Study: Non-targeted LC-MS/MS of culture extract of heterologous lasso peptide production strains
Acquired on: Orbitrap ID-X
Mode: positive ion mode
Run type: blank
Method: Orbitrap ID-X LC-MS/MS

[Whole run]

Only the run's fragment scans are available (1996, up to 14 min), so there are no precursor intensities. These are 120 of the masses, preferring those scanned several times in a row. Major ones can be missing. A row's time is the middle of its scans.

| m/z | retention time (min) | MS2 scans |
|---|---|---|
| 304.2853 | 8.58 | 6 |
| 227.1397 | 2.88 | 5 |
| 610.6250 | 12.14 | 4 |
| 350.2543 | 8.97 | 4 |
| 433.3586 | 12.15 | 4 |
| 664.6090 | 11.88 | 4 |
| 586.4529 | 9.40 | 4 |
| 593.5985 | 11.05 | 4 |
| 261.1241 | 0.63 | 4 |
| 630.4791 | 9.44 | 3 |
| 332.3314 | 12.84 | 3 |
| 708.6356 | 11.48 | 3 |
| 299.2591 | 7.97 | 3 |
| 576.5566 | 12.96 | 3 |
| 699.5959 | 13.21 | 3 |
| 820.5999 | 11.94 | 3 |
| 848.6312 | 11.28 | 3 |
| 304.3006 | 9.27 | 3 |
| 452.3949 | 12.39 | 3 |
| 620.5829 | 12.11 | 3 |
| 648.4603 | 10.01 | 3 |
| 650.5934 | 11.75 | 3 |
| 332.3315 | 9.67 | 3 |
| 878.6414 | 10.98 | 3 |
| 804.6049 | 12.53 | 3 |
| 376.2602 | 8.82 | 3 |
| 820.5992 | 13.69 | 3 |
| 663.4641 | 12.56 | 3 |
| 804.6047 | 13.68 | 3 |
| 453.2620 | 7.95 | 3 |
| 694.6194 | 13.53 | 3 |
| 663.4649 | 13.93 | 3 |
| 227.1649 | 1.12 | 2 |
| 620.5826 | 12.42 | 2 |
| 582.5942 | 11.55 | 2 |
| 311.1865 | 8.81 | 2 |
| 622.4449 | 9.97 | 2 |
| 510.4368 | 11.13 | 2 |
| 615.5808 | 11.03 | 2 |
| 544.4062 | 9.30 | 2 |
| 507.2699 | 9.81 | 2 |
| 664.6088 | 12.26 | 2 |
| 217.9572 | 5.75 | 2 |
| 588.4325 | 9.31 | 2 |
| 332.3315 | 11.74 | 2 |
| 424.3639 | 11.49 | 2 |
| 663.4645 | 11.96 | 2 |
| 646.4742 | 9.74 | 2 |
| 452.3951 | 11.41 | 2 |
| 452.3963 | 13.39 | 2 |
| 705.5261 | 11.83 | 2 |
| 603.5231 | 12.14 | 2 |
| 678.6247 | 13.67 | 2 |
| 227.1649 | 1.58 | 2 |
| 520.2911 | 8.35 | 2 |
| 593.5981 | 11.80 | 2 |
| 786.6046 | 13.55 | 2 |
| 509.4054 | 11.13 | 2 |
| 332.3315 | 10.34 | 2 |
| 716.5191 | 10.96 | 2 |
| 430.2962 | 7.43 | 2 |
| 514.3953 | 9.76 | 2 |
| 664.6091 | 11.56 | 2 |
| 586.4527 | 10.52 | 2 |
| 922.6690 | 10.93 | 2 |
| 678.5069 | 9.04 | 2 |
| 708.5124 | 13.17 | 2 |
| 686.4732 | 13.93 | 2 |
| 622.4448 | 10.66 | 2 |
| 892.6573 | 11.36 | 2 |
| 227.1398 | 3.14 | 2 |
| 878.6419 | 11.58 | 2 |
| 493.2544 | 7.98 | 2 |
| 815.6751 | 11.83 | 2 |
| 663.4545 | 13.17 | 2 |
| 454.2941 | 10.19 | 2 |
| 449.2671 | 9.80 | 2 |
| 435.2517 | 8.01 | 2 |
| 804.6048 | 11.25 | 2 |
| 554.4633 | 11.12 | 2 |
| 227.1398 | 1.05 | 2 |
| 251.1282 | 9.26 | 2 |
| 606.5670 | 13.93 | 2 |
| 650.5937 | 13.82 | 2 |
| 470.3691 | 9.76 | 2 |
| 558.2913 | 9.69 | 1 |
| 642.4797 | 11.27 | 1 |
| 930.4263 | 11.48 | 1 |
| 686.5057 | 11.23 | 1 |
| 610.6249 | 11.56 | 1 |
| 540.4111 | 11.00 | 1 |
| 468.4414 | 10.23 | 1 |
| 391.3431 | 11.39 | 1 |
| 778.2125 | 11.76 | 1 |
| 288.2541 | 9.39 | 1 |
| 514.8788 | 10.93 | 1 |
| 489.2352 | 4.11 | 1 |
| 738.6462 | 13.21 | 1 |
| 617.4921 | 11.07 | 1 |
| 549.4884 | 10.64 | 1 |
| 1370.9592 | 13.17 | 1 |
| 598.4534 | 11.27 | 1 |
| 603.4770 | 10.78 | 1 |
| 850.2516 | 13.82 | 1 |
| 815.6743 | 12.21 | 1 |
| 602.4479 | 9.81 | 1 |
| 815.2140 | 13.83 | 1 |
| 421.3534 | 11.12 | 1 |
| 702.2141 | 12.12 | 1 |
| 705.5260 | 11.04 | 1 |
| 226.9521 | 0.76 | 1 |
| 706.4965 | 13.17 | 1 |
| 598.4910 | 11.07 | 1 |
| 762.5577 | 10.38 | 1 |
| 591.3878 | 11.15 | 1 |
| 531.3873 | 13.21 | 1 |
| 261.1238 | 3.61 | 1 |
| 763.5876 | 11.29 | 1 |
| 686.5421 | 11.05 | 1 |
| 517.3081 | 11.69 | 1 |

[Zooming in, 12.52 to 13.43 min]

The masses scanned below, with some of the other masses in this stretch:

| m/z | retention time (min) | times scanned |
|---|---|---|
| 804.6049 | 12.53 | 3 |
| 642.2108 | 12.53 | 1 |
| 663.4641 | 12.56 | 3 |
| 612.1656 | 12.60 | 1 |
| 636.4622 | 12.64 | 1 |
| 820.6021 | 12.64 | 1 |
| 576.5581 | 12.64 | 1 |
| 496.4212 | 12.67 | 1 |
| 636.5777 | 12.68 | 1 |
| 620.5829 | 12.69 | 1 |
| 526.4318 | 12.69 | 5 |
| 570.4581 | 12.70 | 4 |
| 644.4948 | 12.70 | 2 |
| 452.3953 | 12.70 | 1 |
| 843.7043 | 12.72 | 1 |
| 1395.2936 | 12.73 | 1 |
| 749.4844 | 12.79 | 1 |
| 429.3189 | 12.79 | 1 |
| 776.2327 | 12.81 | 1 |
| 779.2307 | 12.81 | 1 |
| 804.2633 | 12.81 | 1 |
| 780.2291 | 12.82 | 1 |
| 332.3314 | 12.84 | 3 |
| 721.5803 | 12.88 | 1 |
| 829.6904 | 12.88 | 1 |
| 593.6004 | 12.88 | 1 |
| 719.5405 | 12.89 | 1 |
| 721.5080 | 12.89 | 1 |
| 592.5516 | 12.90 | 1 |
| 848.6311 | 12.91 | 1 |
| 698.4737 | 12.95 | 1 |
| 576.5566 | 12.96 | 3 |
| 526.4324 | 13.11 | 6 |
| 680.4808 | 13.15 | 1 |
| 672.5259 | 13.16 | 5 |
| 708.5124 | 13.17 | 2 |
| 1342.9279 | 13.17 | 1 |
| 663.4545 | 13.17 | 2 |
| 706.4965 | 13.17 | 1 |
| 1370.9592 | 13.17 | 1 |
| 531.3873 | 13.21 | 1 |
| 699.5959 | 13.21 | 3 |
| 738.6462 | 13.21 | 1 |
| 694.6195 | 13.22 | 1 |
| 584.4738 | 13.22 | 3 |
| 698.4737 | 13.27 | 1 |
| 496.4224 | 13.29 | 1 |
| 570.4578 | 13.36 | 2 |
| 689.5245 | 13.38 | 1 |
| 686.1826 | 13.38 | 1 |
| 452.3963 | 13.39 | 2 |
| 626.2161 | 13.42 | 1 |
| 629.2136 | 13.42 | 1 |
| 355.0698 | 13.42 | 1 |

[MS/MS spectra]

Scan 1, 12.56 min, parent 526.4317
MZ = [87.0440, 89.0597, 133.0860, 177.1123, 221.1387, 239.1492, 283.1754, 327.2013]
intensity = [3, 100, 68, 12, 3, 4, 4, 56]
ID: Likely formula C27H56O8 ([M+NH4]+, ion C27H60NO8+). Likely class: Organooxygen compounds.
Assigned peaks: m/z 327.2013 C14H31O8+ (loss of C13H29N); m/z 283.1754 C12H27O7+; m/z 239.1492 C10H23O6+
Candidates for C27H56O8 [M+NH4]+, with the chance of each: CCCCCCCCCCCCCOCCOCCOCCOCCOCCOCCOCCO 0.19; CCCCCCCCCCCC(C)OCCOCCOCCOCCOCCOCCOCCO (in silico) 0.10; not listed 0.71

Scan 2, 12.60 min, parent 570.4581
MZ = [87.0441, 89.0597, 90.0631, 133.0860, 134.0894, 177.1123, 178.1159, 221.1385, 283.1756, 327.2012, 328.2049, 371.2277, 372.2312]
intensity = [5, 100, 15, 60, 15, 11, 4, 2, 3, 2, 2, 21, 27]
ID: Likely formula C29H60O9 ([M+NH4]+, ion C29H64NO9+). Likely class: Organooxygen compounds.
Assigned peaks: m/z 371.2277 C16H35O9+ (loss of C13H29N); m/z 89.0597 C4H9O2+; m/z 87.0441 C4H7O2+
Candidates for C29H60O9 [M+NH4]+, with the chance of each: CCCCCCCCCCCC(C)OCCOCCOCCOCCOCCOCCOCCOCCO 0.26; CCCCCCCCCCCCCOCCOCCOCCOCCOCCOCCOCCOCCO 0.14; CCCCCCCCCCC(CC)OCCOCCOCCOCCOCCOCCOCCOCCO (in silico) 0.04; CCCCCCC(CCCCCC)OCCOCCOCCOCCOCCOCCOCCOCCO (in silico) 0.03; not listed 0.53

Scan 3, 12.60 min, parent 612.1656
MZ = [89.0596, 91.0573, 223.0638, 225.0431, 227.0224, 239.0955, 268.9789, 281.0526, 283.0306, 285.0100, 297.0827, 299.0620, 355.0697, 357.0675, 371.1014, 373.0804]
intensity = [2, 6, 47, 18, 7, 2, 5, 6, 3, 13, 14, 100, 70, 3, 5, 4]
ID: Likely siloxane background ion.

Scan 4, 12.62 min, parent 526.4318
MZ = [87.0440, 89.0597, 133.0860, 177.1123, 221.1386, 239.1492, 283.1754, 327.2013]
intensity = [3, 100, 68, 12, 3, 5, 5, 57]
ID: Likely formula C27H56O8 ([M+NH4]+, ion C27H60NO8+). Likely class: Organooxygen compounds.
Assigned peaks: m/z 327.2013 C14H31O8+ (loss of C13H29N); m/z 283.1754 C12H27O7+; m/z 239.1492 C10H23O6+
Candidates for C27H56O8 [M+NH4]+, with the chance of each: CCCCCCCCCCCCCOCCOCCOCCOCCOCCOCCOCCO 0.19; CCCCCCCCCCCC(C)OCCOCCOCCOCCOCCOCCOCCO (in silico) 0.10; not listed 0.71

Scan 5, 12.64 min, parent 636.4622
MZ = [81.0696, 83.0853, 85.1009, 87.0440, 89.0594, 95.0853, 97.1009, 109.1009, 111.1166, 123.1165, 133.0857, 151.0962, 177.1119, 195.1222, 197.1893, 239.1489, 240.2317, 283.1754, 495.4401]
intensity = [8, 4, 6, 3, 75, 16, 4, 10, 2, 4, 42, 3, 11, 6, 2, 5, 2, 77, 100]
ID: PE 28:0, C33H66NO8P, [M+H]+; phosphatidylethanolamine by its class-specific fragments. Only the total of carbons and double bonds is known.
Assigned peaks: m/z 495.4401 C31H59O4+ (loss of C2H8NO4P); m/z 195.1222 C8H19O5+; m/z 123.1165 C9H15+; m/z 109.1009 C8H13+; m/z 95.0853 C7H11+; m/z 85.1009 C6H13+; m/z 81.0696 C6H9+

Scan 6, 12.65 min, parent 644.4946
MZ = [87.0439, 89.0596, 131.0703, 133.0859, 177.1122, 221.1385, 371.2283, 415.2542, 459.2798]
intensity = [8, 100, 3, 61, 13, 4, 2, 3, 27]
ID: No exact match. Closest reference: Polidocanol, CCCCCCCCCCCCOCCOCCOCCOCCOCCOCCOCCOCCOCCO ([M+NH4]+ 600.4681), shifted by +44.0262 (+C2H4O). Formula C32H66O11, [M+NH4]+. The formula is firmer than the structure.
Assigned peaks: m/z 459.2798 C20H43O11+ (loss of C12H27N); m/z 415.2542 C18H39O10+; m/z 221.1385 C10H21O5+; m/z 131.0703 C6H11O3+; m/z 89.0596 C4H9O2+; m/z 87.0439 C4H7O2+

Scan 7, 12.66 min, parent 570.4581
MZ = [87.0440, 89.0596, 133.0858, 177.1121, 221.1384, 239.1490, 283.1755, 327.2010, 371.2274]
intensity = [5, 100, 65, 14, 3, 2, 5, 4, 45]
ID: Likely formula C29H60O9 ([M+NH4]+, ion C29H64NO9+). Likely class: Organooxygen compounds.
Assigned peaks: m/z 371.2274 C16H35O9+ (loss of C13H29N); m/z 327.2010 C14H31O8+; m/z 283.1755 C12H27O7+; m/z 89.0596 C4H9O2+; m/z 87.0440 C4H7O2+
Candidates for C29H60O9 [M+NH4]+, with the chance of each: CCCCCCCCCCCC(C)OCCOCCOCCOCCOCCOCCOCCOCCO 0.26; CCCCCCCCCCCCCOCCOCCOCCOCCOCCOCCOCCOCCO 0.14; CCCCCCCCCCC(CC)OCCOCCOCCOCCOCCOCCOCCOCCO (in silico) 0.04; CCCCCCC(CCCCCC)OCCOCCOCCOCCOCCOCCOCCOCCO (in silico) 0.03; not listed 0.53

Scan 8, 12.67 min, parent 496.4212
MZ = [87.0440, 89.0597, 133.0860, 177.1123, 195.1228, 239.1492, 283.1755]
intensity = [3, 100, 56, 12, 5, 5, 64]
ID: Likely formula C26H54O7 ([M+NH4]+, ion C26H58NO7+). Likely class: Organooxygen compounds.
Assigned peaks: m/z 283.1755 C12H27O7+; m/z 239.1492 C10H23O6+; m/z 195.1228 C8H19O5+

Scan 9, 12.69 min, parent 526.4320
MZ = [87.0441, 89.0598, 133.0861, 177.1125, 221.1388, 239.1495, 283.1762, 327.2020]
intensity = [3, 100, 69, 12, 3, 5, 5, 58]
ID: Likely formula C27H56O8 ([M+NH4]+, ion C27H60NO8+). Likely class: Organooxygen compounds.
Assigned peaks: m/z 239.1495 C10H23O6+
Candidates for C27H56O8 [M+NH4]+, with the chance of each: CCCCCCCCCCCCCOCCOCCOCCOCCOCCOCCOCCO 0.19; CCCCCCCCCCCC(C)OCCOCCOCCOCCOCCOCCOCCO (in silico) 0.10; not listed 0.71

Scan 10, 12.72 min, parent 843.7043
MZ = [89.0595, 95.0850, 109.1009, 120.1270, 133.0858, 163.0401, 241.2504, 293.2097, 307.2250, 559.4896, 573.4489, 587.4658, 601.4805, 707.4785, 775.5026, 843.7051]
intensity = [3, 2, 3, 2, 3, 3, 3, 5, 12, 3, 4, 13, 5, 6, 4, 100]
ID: By mass alone: 109.1009 C8H13+, 95.0850 C7H11+, 89.0595 C4H9O2+.

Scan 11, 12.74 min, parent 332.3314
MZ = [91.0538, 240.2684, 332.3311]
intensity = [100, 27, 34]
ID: The ion is C23H42N+. Likely class: Benzene and substituted derivatives.
Assigned peaks: m/z 332.3311 C23H42N+ (precursor); m/z 240.2684 C16H34N+ (loss of C7H8); m/z 91.0538 C7H7+

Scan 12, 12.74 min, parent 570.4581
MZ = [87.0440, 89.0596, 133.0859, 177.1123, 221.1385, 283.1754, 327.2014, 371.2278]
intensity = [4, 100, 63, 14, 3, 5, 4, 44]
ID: Likely formula C29H60O9 ([M+NH4]+, ion C29H64NO9+). Likely class: Organooxygen compounds.
Assigned peaks: m/z 371.2278 C16H35O9+ (loss of C13H29N); m/z 327.2014 C14H31O8+; m/z 283.1754 C12H27O7+; m/z 89.0596 C4H9O2+; m/z 87.0440 C4H7O2+
Candidates for C29H60O9 [M+NH4]+, with the chance of each: CCCCCCCCCCCC(C)OCCOCCOCCOCCOCCOCCOCCOCCO 0.26; CCCCCCCCCCCCCOCCOCCOCCOCCOCCOCCOCCOCCO 0.14; CCCCCCCCCCC(CC)OCCOCCOCCOCCOCCOCCOCCOCCO (in silico) 0.04; CCCCCCC(CCCCCC)OCCOCCOCCOCCOCCOCCOCCOCCO (in silico) 0.03; not listed 0.53

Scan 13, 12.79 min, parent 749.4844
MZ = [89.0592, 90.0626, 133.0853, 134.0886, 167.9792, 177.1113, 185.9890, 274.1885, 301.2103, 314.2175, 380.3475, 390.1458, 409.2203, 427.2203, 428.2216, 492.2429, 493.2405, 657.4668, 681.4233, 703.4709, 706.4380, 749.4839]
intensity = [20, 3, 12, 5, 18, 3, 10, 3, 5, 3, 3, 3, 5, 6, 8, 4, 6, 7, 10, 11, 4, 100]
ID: By mass alone: 89.0592 C4H9O2+.

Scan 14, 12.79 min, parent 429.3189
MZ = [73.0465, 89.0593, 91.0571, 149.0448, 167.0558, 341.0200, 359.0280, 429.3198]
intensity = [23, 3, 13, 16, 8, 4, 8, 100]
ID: Likely siloxane background ion.

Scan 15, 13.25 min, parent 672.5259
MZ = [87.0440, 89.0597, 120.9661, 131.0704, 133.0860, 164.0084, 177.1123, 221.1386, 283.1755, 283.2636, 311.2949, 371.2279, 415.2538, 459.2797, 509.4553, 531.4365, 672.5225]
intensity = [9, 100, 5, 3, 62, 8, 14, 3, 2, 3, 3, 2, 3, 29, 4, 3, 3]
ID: Likely formula C34H70O11 ([M+NH4]+, ion C34H74NO11+). Likely class: Organooxygen compounds.
Assigned peaks: m/z 672.5225 C34H74NO11+ (precursor); m/z 509.4553 C32H61O4+; m/z 459.2797 C20H43O11+; m/z 89.0597 C4H9O2+; m/z 87.0440 C4H7O2+
Candidates for C34H70O11 [M+NH4]+, with the chance of each: CCCCCCCCCCCCCCOCCOCCOCCOCCOCCOCCOCCOCCOCCOCCO 0.28; CCCCCCCCCCCCC(C)OCCOCCOCCOCCOCCOCCOCCOCCOCCOCCO (in silico) 0.05; not listed 0.67

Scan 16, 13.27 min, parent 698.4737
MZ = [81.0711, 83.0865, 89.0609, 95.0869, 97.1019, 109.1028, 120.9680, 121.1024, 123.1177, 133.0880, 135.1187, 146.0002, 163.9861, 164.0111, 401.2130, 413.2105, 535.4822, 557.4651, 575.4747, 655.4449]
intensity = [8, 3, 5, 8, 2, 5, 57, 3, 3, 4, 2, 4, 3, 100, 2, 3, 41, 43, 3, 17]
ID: Probably PE 31:1, C36H70NO8P, as [M+Na]+.
Assigned peaks: m/z 557.4651 C31H67NaO4P+ (loss of C5H3NO4); m/z 120.9680 C2H2O4P+

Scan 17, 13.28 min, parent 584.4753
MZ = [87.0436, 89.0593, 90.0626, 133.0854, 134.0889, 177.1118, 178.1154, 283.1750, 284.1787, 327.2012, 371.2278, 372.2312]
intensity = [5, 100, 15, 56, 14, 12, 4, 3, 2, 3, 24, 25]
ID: Likely formula C30H62O9 ([M+NH4]+, ion C30H66NO9+). Likely class: Organooxygen compounds.
Assigned peaks: m/z 371.2278 C16H35O9+; m/z 89.0593 C4H9O2+; m/z 87.0436 C4H7O2+
Candidates for C30H62O9 [M+NH4]+, with the chance of each: CCCCCCCCCCCCCCOCCOCCOCCOCCOCCOCCOCCOCCO 0.55; not listed 0.45

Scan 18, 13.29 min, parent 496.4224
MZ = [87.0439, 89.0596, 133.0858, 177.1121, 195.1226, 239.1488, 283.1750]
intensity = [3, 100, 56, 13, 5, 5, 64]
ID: Likely formula C26H54O7 ([M+NH4]+, ion C26H58NO7+). Likely class: Organooxygen compounds.
Assigned peaks: m/z 283.1750 C12H27O7+; m/z 239.1488 C10H23O6+; m/z 195.1226 C8H19O5+

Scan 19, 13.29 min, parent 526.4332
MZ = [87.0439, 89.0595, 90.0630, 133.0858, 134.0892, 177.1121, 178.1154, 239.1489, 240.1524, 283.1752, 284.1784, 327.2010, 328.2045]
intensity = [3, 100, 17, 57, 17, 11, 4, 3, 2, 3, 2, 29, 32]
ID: Likely formula C27H56O8 ([M+NH4]+, ion C27H60NO8+). Likely class: Organooxygen compounds.
Assigned peaks: m/z 327.2010 C14H31O8+ (loss of C13H29N)
Candidates for C27H56O8 [M+NH4]+, with the chance of each: CCCCCCCCCCCCCOCCOCCOCCOCCOCCOCCOCCO 0.18; CCCCCCCCCCCC(C)OCCOCCOCCOCCOCCOCCOCCO (in silico) 0.06; not listed 0.76

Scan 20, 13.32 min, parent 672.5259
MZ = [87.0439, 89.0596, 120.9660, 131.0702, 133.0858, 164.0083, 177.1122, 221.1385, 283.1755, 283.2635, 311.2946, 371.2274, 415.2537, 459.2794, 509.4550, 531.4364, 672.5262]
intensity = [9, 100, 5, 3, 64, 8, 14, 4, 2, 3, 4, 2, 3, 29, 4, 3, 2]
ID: Likely formula C34H70O11 ([M+NH4]+, ion C34H74NO11+). Likely class: Organooxygen compounds.
Assigned peaks: m/z 672.5262 C34H74NO11+ (precursor); m/z 509.4550 C32H61O4+; m/z 459.2794 C20H43O11+; m/z 311.2946 C20H39O2+; m/z 89.0596 C4H9O2+; m/z 87.0439 C4H7O2+
Candidates for C34H70O11 [M+NH4]+, with the chance of each: CCCCCCCCCCCCCCOCCOCCOCCOCCOCCOCCOCCOCCOCCOCCO 0.28; CCCCCCCCCCCCC(C)OCCOCCOCCOCCOCCOCCOCCOCCOCCOCCO (in silico) 0.05; not listed 0.67

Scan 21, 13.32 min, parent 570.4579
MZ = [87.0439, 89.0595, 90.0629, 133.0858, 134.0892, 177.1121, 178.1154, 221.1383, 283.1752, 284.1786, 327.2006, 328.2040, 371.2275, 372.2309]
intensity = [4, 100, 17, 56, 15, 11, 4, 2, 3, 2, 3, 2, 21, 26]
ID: Likely formula C29H60O9 ([M+NH4]+, ion C29H64NO9+). Likely class: Organooxygen compounds.
Assigned peaks: m/z 371.2275 C16H35O9+ (loss of C13H29N); m/z 89.0595 C4H9O2+; m/z 87.0439 C4H7O2+
Candidates for C29H60O9 [M+NH4]+, with the chance of each: CCCCCCCCCCCC(C)OCCOCCOCCOCCOCCOCCOCCOCCO 0.26; CCCCCCCCCCCCCOCCOCCOCCOCCOCCOCCOCCOCCO 0.14; CCCCCCCCCCC(CC)OCCOCCOCCOCCOCCOCCOCCOCCO (in silico) 0.04; CCCCCCC(CCCCCC)OCCOCCOCCOCCOCCOCCOCCOCCO (in silico) 0.03; not listed 0.53

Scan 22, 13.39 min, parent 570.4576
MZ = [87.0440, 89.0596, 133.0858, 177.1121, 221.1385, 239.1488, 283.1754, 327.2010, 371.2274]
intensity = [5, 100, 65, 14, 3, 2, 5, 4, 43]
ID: Likely formula C29H60O9 ([M+NH4]+, ion C29H64NO9+). Likely class: Organooxygen compounds.
Assigned peaks: m/z 371.2274 C16H35O9+ (loss of C13H29N); m/z 327.2010 C14H31O8+; m/z 283.1754 C12H27O7+; m/z 89.0596 C4H9O2+; m/z 87.0440 C4H7O2+
Candidates for C29H60O9 [M+NH4]+, with the chance of each: CCCCCCCCCCCC(C)OCCOCCOCCOCCOCCOCCOCCOCCO 0.26; CCCCCCCCCCCCCOCCOCCOCCOCCOCCOCCOCCOCCO 0.14; CCCCCCCCCCC(CC)OCCOCCOCCOCCOCCOCCOCCOCCO (in silico) 0.04; CCCCCCC(CCCCCC)OCCOCCOCCOCCOCCOCCOCCOCCO (in silico) 0.03; not listed 0.53

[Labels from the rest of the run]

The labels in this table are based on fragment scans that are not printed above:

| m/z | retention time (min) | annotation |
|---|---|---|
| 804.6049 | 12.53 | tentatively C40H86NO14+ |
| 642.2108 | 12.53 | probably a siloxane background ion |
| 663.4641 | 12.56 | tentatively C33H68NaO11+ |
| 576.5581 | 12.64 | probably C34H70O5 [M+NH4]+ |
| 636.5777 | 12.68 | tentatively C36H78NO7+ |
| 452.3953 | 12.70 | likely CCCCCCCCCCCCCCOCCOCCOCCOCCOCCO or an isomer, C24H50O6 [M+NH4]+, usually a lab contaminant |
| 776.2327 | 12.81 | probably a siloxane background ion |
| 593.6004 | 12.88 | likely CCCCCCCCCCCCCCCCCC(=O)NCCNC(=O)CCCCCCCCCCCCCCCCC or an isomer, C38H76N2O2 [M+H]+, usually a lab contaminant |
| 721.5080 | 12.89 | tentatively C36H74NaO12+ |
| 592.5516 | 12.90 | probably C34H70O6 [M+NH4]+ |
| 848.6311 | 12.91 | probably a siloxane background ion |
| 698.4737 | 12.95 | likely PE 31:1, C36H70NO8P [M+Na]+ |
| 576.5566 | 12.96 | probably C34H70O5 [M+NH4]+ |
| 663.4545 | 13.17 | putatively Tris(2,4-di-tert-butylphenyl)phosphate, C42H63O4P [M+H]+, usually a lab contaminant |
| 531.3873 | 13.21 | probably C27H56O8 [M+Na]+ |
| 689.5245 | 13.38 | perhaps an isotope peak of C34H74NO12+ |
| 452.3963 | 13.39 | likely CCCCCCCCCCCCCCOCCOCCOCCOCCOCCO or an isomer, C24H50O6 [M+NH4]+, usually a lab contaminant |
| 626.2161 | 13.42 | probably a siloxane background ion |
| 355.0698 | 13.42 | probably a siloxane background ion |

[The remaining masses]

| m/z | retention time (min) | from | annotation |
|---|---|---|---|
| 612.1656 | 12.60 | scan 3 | probably a siloxane background ion |
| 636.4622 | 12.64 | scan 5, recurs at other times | PE 28:0, C33H66NO8P [M+H]+ (perhaps background, or a peak's tail) |
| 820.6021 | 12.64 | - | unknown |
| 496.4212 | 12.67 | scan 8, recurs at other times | probably C26H54O7 [M+NH4]+ (perhaps background, or a peak's tail) |
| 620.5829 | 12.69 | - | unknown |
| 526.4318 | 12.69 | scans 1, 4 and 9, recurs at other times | probably C27H56O8 [M+NH4]+ (perhaps background, or a peak's tail) |
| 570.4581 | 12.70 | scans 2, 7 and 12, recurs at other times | probably C29H60O9 [M+NH4]+ (perhaps background, or a peak's tail) |
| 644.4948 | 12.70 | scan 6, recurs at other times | probably C32H66O11 [M+NH4]+ (perhaps background, or a peak's tail) |
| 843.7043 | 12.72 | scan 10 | unknown |
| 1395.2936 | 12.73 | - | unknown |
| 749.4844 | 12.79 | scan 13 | unknown |
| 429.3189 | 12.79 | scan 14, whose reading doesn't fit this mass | unknown |
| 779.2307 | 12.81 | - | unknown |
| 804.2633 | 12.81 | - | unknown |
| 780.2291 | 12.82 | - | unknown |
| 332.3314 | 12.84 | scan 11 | C23H42N+ |
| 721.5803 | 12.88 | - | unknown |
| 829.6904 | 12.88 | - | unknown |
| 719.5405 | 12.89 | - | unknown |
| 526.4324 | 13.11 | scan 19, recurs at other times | probably C27H56O8 [M+NH4]+ (perhaps background, or a peak's tail) |
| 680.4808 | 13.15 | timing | probably [M+NH4]+ of the molecule that gives 663.4545 (putatively Tris(2,4-di-tert-butylphenyl)phosphate), usually a lab contaminant |
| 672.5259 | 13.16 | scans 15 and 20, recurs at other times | probably C34H70O11 [M+NH4]+ (perhaps background, or a peak's tail) |
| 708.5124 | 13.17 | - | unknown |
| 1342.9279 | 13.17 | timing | probably [2M+NH4]+ of the molecule that gives 663.4545 (putatively Tris(2,4-di-tert-butylphenyl)phosphate), usually a lab contaminant |
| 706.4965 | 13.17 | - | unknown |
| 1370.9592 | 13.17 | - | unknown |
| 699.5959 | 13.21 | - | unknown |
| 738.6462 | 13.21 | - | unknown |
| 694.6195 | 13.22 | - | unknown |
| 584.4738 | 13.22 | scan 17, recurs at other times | probably C30H62O9 [M+NH4]+ (perhaps background, or a peak's tail) |
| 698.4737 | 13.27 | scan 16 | likely PE 31:1, C36H70NO8P [M+Na]+ |
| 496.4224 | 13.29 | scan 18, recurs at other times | probably C26H54O7 [M+NH4]+ (perhaps background, or a peak's tail) |
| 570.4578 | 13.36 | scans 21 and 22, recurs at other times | probably C29H60O9 [M+NH4]+ (perhaps background, or a peak's tail) |
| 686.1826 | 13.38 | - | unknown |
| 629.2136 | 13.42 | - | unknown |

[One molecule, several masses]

- At 13.17 min, 3 masses probably come from one molecule, putatively Tris(2,4-di-tert-butylphenyl)phosphate (C42H63O4P), usually a lab contaminant: 663.4545 [M+H]+, 680.4808 [M+NH4]+ and 1342.9279 [2M+NH4]+.